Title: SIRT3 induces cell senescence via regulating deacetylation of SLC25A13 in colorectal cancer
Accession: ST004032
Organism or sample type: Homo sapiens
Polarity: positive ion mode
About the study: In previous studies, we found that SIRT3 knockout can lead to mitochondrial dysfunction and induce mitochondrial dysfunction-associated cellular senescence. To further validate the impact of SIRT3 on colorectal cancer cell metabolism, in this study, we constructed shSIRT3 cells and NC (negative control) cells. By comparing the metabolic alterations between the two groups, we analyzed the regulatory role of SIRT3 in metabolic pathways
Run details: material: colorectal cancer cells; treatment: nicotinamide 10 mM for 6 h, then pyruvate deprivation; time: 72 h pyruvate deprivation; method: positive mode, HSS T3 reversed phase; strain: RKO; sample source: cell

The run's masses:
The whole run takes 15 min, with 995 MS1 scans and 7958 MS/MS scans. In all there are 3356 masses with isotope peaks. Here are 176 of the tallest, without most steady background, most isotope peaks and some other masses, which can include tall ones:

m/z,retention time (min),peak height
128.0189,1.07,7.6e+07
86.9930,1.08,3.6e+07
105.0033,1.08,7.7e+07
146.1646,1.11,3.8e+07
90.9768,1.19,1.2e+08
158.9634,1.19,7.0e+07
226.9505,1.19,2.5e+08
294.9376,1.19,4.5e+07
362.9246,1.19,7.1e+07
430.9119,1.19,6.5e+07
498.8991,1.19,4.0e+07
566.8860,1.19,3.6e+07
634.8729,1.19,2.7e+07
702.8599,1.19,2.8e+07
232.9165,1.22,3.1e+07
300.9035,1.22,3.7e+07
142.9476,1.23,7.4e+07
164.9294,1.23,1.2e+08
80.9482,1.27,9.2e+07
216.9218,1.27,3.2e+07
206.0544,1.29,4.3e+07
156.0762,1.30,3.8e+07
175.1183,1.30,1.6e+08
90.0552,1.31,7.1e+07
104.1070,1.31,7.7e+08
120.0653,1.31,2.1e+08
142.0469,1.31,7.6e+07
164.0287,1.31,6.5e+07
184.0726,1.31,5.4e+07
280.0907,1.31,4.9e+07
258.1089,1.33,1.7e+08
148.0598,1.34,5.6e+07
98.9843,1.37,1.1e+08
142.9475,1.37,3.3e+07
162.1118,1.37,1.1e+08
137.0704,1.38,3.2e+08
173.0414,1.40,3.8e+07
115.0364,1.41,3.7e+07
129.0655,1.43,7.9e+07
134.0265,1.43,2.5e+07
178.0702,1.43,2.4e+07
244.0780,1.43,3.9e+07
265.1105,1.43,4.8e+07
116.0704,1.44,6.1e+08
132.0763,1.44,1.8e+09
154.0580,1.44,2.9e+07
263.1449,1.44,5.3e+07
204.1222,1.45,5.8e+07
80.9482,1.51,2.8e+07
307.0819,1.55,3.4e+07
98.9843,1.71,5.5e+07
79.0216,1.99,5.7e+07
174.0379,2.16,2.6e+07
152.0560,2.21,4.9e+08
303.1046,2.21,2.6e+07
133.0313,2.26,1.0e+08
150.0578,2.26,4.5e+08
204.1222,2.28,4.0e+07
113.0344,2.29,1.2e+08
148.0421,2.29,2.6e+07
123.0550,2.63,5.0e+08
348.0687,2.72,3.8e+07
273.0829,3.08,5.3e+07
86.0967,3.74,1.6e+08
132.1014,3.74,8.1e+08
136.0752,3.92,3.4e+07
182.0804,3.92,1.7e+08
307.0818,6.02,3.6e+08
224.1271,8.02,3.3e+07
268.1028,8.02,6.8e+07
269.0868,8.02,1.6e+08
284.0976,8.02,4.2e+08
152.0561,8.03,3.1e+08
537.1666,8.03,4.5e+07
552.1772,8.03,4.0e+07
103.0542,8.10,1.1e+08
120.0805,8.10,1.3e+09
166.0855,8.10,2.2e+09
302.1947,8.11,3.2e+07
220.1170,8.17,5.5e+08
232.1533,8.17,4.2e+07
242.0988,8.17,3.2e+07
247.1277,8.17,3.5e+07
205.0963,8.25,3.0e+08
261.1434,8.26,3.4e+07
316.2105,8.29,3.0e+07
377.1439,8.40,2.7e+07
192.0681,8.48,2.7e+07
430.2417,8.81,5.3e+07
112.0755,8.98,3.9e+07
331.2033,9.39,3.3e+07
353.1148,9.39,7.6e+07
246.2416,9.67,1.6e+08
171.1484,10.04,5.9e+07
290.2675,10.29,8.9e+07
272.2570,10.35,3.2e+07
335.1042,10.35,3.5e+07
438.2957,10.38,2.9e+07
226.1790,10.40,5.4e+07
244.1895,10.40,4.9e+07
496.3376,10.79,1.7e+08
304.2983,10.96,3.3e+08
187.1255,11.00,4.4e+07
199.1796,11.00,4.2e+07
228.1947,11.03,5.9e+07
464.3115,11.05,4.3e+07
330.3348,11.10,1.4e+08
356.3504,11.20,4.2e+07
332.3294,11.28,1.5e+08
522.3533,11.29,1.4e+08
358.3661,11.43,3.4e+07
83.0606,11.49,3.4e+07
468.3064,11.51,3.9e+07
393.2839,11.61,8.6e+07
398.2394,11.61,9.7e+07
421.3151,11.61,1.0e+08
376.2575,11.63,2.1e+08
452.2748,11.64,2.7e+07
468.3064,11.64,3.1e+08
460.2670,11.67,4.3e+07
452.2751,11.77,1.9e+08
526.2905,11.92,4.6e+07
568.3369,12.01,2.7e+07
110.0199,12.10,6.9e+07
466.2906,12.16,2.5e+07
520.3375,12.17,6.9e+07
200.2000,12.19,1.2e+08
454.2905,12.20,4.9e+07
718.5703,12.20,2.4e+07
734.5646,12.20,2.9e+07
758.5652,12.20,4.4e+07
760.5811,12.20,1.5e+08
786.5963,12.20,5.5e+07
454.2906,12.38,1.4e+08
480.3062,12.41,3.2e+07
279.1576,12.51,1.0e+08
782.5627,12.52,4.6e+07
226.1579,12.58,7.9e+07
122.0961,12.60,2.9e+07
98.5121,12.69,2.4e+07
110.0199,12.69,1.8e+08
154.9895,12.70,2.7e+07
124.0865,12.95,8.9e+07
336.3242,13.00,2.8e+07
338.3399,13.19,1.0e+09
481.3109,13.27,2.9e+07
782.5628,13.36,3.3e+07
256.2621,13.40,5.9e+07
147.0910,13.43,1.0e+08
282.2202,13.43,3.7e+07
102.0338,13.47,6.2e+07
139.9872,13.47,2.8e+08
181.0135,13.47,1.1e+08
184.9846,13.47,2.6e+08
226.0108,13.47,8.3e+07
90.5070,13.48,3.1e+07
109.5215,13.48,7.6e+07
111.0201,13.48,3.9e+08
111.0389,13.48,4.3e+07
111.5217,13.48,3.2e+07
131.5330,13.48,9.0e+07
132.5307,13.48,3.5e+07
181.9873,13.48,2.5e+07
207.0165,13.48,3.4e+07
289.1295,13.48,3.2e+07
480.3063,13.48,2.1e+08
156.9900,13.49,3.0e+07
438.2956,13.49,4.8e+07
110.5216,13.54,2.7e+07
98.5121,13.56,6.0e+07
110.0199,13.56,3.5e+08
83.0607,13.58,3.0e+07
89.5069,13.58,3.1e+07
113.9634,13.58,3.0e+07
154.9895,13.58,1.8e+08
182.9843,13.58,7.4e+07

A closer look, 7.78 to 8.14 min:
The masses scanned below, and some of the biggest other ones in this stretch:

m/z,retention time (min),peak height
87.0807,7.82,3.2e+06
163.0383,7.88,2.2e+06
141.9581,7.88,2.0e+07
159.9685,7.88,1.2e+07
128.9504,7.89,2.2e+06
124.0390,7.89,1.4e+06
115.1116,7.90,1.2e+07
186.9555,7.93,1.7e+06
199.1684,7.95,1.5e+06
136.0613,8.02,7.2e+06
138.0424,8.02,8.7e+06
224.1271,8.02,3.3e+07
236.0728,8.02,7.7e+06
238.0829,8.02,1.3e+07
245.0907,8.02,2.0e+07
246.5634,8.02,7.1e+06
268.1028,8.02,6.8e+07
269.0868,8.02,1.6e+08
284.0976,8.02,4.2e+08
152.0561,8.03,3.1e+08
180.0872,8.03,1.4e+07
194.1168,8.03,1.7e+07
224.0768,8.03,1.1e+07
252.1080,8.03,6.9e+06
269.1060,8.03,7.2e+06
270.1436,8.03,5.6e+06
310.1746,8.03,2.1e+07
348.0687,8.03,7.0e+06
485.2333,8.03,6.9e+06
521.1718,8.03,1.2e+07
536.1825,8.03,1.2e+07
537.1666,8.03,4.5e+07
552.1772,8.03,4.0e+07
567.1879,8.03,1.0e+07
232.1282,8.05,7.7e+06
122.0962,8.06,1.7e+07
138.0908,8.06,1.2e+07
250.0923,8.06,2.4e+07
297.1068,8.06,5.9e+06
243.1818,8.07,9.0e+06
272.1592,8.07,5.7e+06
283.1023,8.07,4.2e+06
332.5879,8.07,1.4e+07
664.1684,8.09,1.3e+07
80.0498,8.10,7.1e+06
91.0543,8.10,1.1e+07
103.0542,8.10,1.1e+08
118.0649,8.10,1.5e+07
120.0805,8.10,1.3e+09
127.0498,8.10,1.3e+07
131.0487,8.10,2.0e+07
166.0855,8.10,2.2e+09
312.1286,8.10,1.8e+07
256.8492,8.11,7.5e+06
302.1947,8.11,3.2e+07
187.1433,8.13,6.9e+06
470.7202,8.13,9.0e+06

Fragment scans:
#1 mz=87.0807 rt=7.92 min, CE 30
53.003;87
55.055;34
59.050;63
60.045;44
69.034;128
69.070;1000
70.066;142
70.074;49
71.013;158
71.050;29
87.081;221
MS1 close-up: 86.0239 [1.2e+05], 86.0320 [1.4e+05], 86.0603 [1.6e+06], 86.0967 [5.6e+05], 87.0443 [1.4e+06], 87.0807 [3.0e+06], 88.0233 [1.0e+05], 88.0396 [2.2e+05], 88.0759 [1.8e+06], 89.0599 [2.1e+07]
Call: Losses from the precursor: H2O to 69.070. Fragments with one fitting formula: 69.070 C5H9+. Formula: undetermined. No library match.

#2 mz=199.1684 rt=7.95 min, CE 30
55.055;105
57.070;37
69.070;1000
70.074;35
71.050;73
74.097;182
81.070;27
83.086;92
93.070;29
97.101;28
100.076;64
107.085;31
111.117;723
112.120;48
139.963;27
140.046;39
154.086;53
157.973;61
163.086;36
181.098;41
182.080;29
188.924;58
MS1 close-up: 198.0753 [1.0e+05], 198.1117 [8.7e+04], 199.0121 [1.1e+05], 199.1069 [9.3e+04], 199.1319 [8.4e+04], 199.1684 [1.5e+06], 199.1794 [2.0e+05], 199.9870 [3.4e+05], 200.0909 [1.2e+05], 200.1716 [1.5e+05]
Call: C12H23O2+; most likely C12H22O2 as [M+H]+. No structure assigned.
Annotated peaks:
  m/z 55.055 C4H7+
  m/z 69.070 C5H9+
  m/z 71.050 C4H7O+
  m/z 83.086 C6H11+
  m/z 111.117 C8H15+

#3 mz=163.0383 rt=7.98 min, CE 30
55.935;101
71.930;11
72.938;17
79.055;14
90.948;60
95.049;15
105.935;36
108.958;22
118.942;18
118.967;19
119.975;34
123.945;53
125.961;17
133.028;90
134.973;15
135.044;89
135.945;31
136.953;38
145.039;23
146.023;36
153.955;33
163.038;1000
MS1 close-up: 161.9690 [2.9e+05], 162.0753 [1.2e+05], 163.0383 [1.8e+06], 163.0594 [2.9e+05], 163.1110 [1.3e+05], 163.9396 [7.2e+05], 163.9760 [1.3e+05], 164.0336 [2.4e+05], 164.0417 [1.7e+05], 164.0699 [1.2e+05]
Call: The ion is C9H7O3+.

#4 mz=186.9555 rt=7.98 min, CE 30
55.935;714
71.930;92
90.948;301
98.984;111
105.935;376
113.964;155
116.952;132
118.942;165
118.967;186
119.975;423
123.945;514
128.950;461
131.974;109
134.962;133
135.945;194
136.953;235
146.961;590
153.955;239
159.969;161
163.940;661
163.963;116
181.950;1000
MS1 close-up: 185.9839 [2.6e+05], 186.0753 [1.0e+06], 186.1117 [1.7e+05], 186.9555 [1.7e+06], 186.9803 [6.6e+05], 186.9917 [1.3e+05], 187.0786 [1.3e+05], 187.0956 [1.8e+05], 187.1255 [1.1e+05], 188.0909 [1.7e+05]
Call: Likely inorganic or metal-containing ion.

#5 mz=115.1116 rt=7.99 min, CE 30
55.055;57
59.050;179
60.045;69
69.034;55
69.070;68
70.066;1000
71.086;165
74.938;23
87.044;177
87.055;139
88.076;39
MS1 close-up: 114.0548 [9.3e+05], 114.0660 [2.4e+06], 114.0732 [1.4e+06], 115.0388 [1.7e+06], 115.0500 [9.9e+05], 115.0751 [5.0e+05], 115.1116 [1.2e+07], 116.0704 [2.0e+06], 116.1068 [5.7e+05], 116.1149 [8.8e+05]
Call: Losses from the precursor: C4H8 to 59.050. Fragments with one fitting formula: 71.086 C5H11+, 70.066 C4H8N+, 69.070 C5H9+. Often a marker: 70.066 (proline immonium); isomers are possible. Formula: undetermined. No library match.

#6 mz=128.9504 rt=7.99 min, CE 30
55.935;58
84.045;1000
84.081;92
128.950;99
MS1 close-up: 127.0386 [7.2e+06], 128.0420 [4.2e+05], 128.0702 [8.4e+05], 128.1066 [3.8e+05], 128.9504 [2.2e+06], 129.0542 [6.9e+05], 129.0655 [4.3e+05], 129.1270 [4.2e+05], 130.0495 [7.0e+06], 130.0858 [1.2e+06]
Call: Formula: undetermined. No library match.

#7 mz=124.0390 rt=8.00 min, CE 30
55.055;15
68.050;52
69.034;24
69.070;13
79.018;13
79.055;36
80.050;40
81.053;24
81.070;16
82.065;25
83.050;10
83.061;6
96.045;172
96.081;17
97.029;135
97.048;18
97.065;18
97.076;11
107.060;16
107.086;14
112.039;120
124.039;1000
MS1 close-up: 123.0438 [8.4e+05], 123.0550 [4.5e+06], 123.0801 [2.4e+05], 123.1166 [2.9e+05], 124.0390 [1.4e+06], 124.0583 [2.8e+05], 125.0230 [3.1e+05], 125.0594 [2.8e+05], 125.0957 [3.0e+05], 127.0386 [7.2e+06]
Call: Tentative composition C6H6NO2+.
Annotated peaks:
  m/z 68.050 C4H6N+
  m/z 69.034 C4H5O+
  m/z 79.018 C5H3O+
  m/z 80.050 C5H6N+
  m/z 96.045 C5H6NO+
  m/z 97.029 C5H5O2+
  m/z 124.039 precursor

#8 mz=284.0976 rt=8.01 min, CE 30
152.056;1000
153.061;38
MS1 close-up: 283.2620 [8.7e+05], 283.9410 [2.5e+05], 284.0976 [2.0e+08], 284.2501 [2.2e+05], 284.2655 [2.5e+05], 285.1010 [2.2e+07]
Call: Tentatively Guanosine, Nc1nc2c(ncn2C2OC(CO)C(O)C2O)c(=O)[nH]1 or a related isomer (C10H13N5O5, [M+H]+). Likely class: Purine nucleosides.
Annotated peaks:
  m/z 152.056 C5H6N5O+
Chance of each structure for C10H13N5O5 [M+H]+:
  Guanosine, Nc1nc2c(ncn2C2OC(CO)C(O)C2O)c(=O)[nH]1, p=0.12
  Nc1c2ncn(C3OC(CO)C(O)C3O)c2nc[n+]1[O-], p=0.05
  Crotonoside, Nc1nc(O)nc2c1ncn2C1OC(CO)C(O)C1O, p=0.03
  other, p=0.80

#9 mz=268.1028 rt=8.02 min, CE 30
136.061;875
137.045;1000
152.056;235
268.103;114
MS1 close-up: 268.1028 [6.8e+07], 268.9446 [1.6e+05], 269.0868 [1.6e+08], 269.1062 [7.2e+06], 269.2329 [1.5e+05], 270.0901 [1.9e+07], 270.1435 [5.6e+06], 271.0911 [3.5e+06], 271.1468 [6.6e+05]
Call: Likely Adenosine, Nc1ncnc2c1ncn2C1OC(CO)C(O)C1O (C10H13N5O4, [M+H]+).
Annotated peaks:
  m/z 136.061 C5H6N5+ protonated adenine
  m/z 137.045 C5H5N4O+
  m/z 152.056 C5H6N5O+
  m/z 268.103 precursor
Chance of each structure for C10H13N5O4 [M+H]+:
  Adenosine, Nc1ncnc2c1ncn2C1OC(CO)C(O)C1O, p=0.86
  other, p=0.14

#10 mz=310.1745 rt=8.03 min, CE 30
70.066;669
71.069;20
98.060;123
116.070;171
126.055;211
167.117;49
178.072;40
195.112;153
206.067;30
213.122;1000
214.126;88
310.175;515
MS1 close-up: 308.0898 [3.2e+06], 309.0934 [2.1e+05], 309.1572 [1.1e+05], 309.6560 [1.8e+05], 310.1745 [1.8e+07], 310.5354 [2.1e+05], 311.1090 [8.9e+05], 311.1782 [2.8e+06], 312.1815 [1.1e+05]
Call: Likely Pro-Pro-Pro, O=C(O)C1CCCN1C(=O)C1CCCN1C(=O)C1CCCN1 or a close isomer (C15H23N3O4, [M+H]+). Likely class: Polypeptides.
Annotated peaks:
  m/z 70.066 C4H8N+
  m/z 98.060 C5H8NO+
  m/z 116.070 C5H10NO2+
  m/z 126.055 C6H8NO2+
  m/z 167.117 C9H15N2O+
  m/z 195.112 C10H15N2O2+
  m/z 213.122 C10H17N2O3+
  m/z 310.175 precursor

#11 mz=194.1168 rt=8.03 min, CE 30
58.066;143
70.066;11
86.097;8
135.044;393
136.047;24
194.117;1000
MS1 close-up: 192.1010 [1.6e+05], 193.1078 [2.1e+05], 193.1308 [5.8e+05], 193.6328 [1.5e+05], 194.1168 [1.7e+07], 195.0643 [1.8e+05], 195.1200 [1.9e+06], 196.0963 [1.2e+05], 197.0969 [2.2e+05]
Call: Tentatively (4-carboxyphenyl)methyl-trimethylazanium, C[N+](C)(C)Cc1ccc(C(=O)O)cc1 or a related isomer (C11H16NO2, [M]+).
Annotated peaks:
  m/z 58.066 C3H8N+
  m/z 135.044 C8H7O2+
  m/z 194.117 precursor
Chance of each structure for C11H16NO2 [M]+:
  (4-carboxyphenyl)methyl-trimethylazanium, C[N+](C)(C)Cc1ccc(C(=O)O)cc1, p=0.48
  (3-carboxyphenyl)methyl-trimethylazanium, C[N+](C)(C)Cc1cccc(C(=O)O)c1, p=0.06
  other, p=0.46

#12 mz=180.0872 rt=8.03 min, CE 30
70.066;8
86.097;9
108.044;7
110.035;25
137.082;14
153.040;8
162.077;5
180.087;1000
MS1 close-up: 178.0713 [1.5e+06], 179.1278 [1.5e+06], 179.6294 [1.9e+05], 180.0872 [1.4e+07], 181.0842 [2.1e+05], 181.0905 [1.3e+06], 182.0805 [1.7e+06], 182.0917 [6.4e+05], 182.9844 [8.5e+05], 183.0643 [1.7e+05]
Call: C7H10N5O+; most likely C7H9N5O as [M+H]+. No structure assigned.
Annotated peaks:
  m/z 70.066 C4H8N+
  m/z 110.035 C4H4N3O+
  m/z 137.082 C6H9N4+
  m/z 162.077 C7H8N5+
  m/z 180.087 precursor
Chance of each structure for C7H9N5O [M+H]+:
  CN(C)c1nc2nc[nH]c2c(=O)[nH]1, p=0.22
  other, p=0.78

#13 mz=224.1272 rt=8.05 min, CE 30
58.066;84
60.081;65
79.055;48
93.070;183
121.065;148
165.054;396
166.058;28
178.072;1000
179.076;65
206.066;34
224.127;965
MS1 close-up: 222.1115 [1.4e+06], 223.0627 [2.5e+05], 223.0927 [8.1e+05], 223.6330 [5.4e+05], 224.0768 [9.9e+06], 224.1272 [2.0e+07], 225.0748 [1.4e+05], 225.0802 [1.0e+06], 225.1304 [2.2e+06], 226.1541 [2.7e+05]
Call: The ion is C12H18NO3+. A better scan would help confirm this.

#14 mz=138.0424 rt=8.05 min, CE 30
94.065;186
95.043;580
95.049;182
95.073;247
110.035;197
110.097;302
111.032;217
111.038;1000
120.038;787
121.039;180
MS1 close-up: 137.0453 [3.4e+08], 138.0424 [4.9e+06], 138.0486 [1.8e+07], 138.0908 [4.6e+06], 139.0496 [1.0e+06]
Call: Fragments with one fitting formula: 110.035 C4H4N3O+. Formula: undetermined. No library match. The spectrum may be mixed.

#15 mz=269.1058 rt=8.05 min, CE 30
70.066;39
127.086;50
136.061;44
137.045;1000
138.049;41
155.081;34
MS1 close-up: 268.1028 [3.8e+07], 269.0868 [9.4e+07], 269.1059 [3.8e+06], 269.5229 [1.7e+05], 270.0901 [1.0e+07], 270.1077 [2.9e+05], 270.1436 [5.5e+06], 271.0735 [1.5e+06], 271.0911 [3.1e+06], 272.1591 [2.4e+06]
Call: Likely Adenosine, Nc1ncnc2c1ncn2C1OC(CO)C(O)C1O (C10H13N5O4, [M+H]+). The selected precursor is its M+1 isotope peak. The spectrum may be mixed.

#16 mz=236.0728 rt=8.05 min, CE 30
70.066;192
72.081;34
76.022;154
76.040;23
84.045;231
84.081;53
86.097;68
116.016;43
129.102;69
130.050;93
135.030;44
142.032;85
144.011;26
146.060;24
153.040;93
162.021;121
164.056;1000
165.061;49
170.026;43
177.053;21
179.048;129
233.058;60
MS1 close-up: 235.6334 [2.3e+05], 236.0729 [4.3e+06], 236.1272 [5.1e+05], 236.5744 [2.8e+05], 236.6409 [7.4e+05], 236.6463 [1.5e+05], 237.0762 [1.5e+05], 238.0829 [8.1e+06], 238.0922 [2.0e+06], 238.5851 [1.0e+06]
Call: Fragments with one fitting formula: 84.081 C5H10N+, 84.045 C4H6NO+, 70.066 C4H8N+. Often a marker: 84.045 (glutamate or glutamine fragment), 70.066 (proline immonium); isomers are possible. Formula: undetermined. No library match.

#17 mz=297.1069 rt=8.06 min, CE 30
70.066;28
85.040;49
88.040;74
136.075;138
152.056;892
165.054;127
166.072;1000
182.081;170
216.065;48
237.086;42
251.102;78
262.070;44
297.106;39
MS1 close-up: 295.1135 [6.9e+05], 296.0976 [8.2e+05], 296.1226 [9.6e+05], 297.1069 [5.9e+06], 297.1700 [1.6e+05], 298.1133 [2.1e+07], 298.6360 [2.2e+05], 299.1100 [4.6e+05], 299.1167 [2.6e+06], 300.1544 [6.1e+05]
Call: Tentatively Aspartyltyrosine, NC(CC(=O)O)C(=O)NC(Cc1ccc(O)cc1)C(=O)O or a related isomer (C13H16N2O6, [M+H]+).
Annotated peaks:
  m/z 85.040 C3H5N2O+
  m/z 88.040 C3H6NO2+
  m/z 136.075 C8H10NO+
  m/z 152.056 C4H10NO5+
  m/z 165.054 C9H9O3+
  m/z 166.072 C5H12NO5+
  m/z 182.081 C9H12NO3+
  m/z 216.065 C12H10NO3+
  m/z 237.086 C11H13N2O4+
  m/z 251.102 C12H15N2O4+
  m/z 262.070 C13H12NO5+
  m/z 297.106 precursor

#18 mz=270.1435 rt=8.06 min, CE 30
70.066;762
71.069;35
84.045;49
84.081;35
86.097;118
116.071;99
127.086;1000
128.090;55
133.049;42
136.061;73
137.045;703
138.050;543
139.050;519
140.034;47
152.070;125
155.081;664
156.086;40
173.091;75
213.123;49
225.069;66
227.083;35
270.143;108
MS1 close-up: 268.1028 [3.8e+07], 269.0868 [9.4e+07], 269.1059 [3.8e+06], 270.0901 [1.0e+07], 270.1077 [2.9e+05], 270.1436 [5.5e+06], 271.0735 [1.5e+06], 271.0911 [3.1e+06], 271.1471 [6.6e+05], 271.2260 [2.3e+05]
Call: Tentatively Gly-Pro-Pro, NCC(=O)N1CCCC1C(=O)N1CCCC1C(=O)O or a related isomer (C12H19N3O4, [M+H]+). The spectrum may be mixed.
Annotated peaks:
  m/z 70.066 C4H8N+
  m/z 84.045 C4H6NO+
  m/z 86.097 C5H12N+
  m/z 116.071 C5H10NO2+
  m/z 127.086 C6H11N2O+
  m/z 133.049 C5H9O4+
  m/z 139.050 C6H7N2O2+
  m/z 140.034 C6H6NO3+
  m/z 152.070 C8H10NO2+
  m/z 155.081 C7H11N2O2+
  m/z 173.091 C7H13N2O3+
  m/z 213.123 C10H17N2O3+
  m/z 270.143 precursor

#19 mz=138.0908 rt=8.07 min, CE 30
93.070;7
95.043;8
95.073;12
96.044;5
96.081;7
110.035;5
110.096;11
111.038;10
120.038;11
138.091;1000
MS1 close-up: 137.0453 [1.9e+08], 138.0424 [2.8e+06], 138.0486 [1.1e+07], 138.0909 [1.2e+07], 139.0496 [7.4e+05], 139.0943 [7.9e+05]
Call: Tentative composition C8H12NO+. The spectrum may be mixed.
Annotated peaks:
  m/z 93.070 C7H9+
  m/z 96.044 C5H6NO+
  m/z 96.081 C6H10N+
  m/z 110.096 C7H12N+
  m/z 138.091 precursor

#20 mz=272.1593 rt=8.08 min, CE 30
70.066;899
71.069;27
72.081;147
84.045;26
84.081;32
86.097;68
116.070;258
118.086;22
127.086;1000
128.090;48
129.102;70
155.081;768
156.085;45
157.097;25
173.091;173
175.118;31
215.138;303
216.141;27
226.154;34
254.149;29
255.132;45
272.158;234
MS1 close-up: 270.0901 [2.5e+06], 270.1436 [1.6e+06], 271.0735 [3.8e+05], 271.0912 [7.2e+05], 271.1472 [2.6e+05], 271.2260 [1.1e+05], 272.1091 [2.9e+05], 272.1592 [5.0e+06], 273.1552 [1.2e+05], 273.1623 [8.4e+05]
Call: Tentatively Gly-Pro-Val, CC(C)C(NC(=O)C1CCCN1C(=O)CN)C(=O)O or a related isomer (C12H21N3O4, [M+H]+).
Annotated peaks:
  m/z 70.066 C4H8N+
  m/z 72.081 C4H10N+
  m/z 86.097 C5H12N+
  m/z 116.070 C5H10NO2+
  m/z 127.086 C6H11N2O+
  m/z 129.102 C6H13N2O+
  m/z 155.081 C7H11N2O2+
  m/z 173.091 C7H13N2O3+
  m/z 215.138 C10H19N2O3+
  m/z 272.158 precursor

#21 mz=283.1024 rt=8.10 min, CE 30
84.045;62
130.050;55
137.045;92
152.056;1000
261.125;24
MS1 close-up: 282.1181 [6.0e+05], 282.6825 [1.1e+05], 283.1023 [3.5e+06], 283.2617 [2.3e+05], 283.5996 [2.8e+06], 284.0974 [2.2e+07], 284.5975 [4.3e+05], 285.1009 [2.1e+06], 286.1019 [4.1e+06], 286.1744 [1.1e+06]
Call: Fragments with one fitting formula: 137.045 C5H5N4O+, 130.050 C5H8NO3+, 84.045 C4H6NO+. Formula: undetermined. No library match.

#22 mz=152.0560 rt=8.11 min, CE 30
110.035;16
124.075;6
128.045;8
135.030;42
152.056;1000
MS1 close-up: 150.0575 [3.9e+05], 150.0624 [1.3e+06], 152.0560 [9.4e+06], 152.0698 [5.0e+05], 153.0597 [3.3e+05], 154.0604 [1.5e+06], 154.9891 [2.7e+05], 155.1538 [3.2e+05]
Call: Appears at about the same time as scan 8, whose fragments include this mass, so it may be a piece broken off in the ion source. Going by this scan only: The ion is C5H6N5O+. Likely class: Imidazopyrimidines. Possibly formed in the source.
Annotated peaks:
  m/z 110.035 C4H4N3O+
  m/z 135.030 C5H3N4O+
  m/z 152.056 precursor

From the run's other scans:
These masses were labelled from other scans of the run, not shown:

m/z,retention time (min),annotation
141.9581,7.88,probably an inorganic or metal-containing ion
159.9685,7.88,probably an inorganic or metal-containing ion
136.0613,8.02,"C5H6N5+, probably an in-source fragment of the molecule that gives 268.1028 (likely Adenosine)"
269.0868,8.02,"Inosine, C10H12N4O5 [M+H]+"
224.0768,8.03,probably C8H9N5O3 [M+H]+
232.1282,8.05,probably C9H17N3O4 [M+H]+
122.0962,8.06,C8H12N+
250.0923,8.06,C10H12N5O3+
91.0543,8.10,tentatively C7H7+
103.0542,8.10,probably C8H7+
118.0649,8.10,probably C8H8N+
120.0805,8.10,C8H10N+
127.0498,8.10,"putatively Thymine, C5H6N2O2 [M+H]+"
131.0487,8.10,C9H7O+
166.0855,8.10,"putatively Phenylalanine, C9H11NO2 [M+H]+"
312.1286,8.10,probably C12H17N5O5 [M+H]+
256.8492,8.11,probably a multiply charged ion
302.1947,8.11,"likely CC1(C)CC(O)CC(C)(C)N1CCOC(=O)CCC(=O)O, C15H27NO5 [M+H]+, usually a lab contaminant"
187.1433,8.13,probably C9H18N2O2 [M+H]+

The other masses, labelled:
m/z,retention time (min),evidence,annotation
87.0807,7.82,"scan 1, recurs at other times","unknown (perhaps background, or a peak's tail)"
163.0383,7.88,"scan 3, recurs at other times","probably C9H7O3+ (perhaps background, or a peak's tail)"
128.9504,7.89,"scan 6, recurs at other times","unknown (perhaps background, or a peak's tail)"
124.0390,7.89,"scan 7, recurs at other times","tentatively C6H6NO2+ (perhaps background, or a peak's tail)"
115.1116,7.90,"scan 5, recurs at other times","unknown (perhaps background, or a peak's tail)"
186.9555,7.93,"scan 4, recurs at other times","probably an inorganic or metal-containing ion (perhaps background, or a peak's tail)"
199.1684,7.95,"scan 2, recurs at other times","probably C12H22O2 [M+H]+ (perhaps background, or a peak's tail)"
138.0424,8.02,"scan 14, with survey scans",probably an isotope peak of 137.0453
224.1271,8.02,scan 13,probably C12H18NO3+
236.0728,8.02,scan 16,unknown
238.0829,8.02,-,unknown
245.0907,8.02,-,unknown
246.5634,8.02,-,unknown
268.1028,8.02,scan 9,"likely Adenosine, C10H13N5O4 [M+H]+"
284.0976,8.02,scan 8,"tentatively Guanosine or an isomer, C10H13N5O5 [M+H]+"
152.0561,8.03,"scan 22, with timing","C5H6N5O+, probably an in-source fragment of the molecule that gives 284.0976 (tentatively Guanosine or an isomer)"
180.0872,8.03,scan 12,probably C7H9N5O [M+H]+
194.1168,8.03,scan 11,"tentatively (4-carboxyphenyl)methyl-trimethylazanium or an isomer, C11H16NO2 [M]+, usually a lab contaminant"
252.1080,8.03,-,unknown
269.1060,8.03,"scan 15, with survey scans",probably an isotope peak of 268.1028
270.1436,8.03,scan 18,"tentatively Gly-Pro-Pro or an isomer, C12H19N3O4 [M+H]+ (the spectrum may be mixed)"
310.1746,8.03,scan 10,"likely Pro-Pro-Pro or an isomer, C15H23N3O4 [M+H]+"
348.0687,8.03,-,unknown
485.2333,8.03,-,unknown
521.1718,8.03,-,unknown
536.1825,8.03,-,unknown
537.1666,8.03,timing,probably [2M+H]+ of the molecule that gives 269.0868 (Inosine)
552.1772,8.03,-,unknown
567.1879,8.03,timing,probably [2M+H]+ of the molecule that gives 284.0976 (tentatively Guanosine or an isomer)
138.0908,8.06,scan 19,tentatively C8H12NO+ (the spectrum may be mixed)
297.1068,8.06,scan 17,"tentatively Aspartyltyrosine or an isomer, C13H16N2O6 [M+H]+"
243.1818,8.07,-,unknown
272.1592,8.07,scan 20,"tentatively Gly-Pro-Val or an isomer, C12H21N3O4 [M+H]+"
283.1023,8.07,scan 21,unknown
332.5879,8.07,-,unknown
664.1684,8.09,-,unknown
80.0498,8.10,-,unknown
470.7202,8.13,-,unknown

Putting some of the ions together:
- At 8.02 min, 2 masses probably come from one molecule, likely Adenosine (C10H13N5O4): 268.1028 [M+H]+ and 136.0613 fragment.
- At 8.02 min, 2 masses probably come from one molecule, Inosine (C10H12N4O5): 269.0868 [M+H]+ and 537.1666 [2M+H]+.
- At 8.02 min, 3 masses probably come from one molecule, tentatively Guanosine or an isomer (C10H13N5O5): 284.0976 [M+H]+, 567.1879 [2M+H]+ and 152.0561 fragment.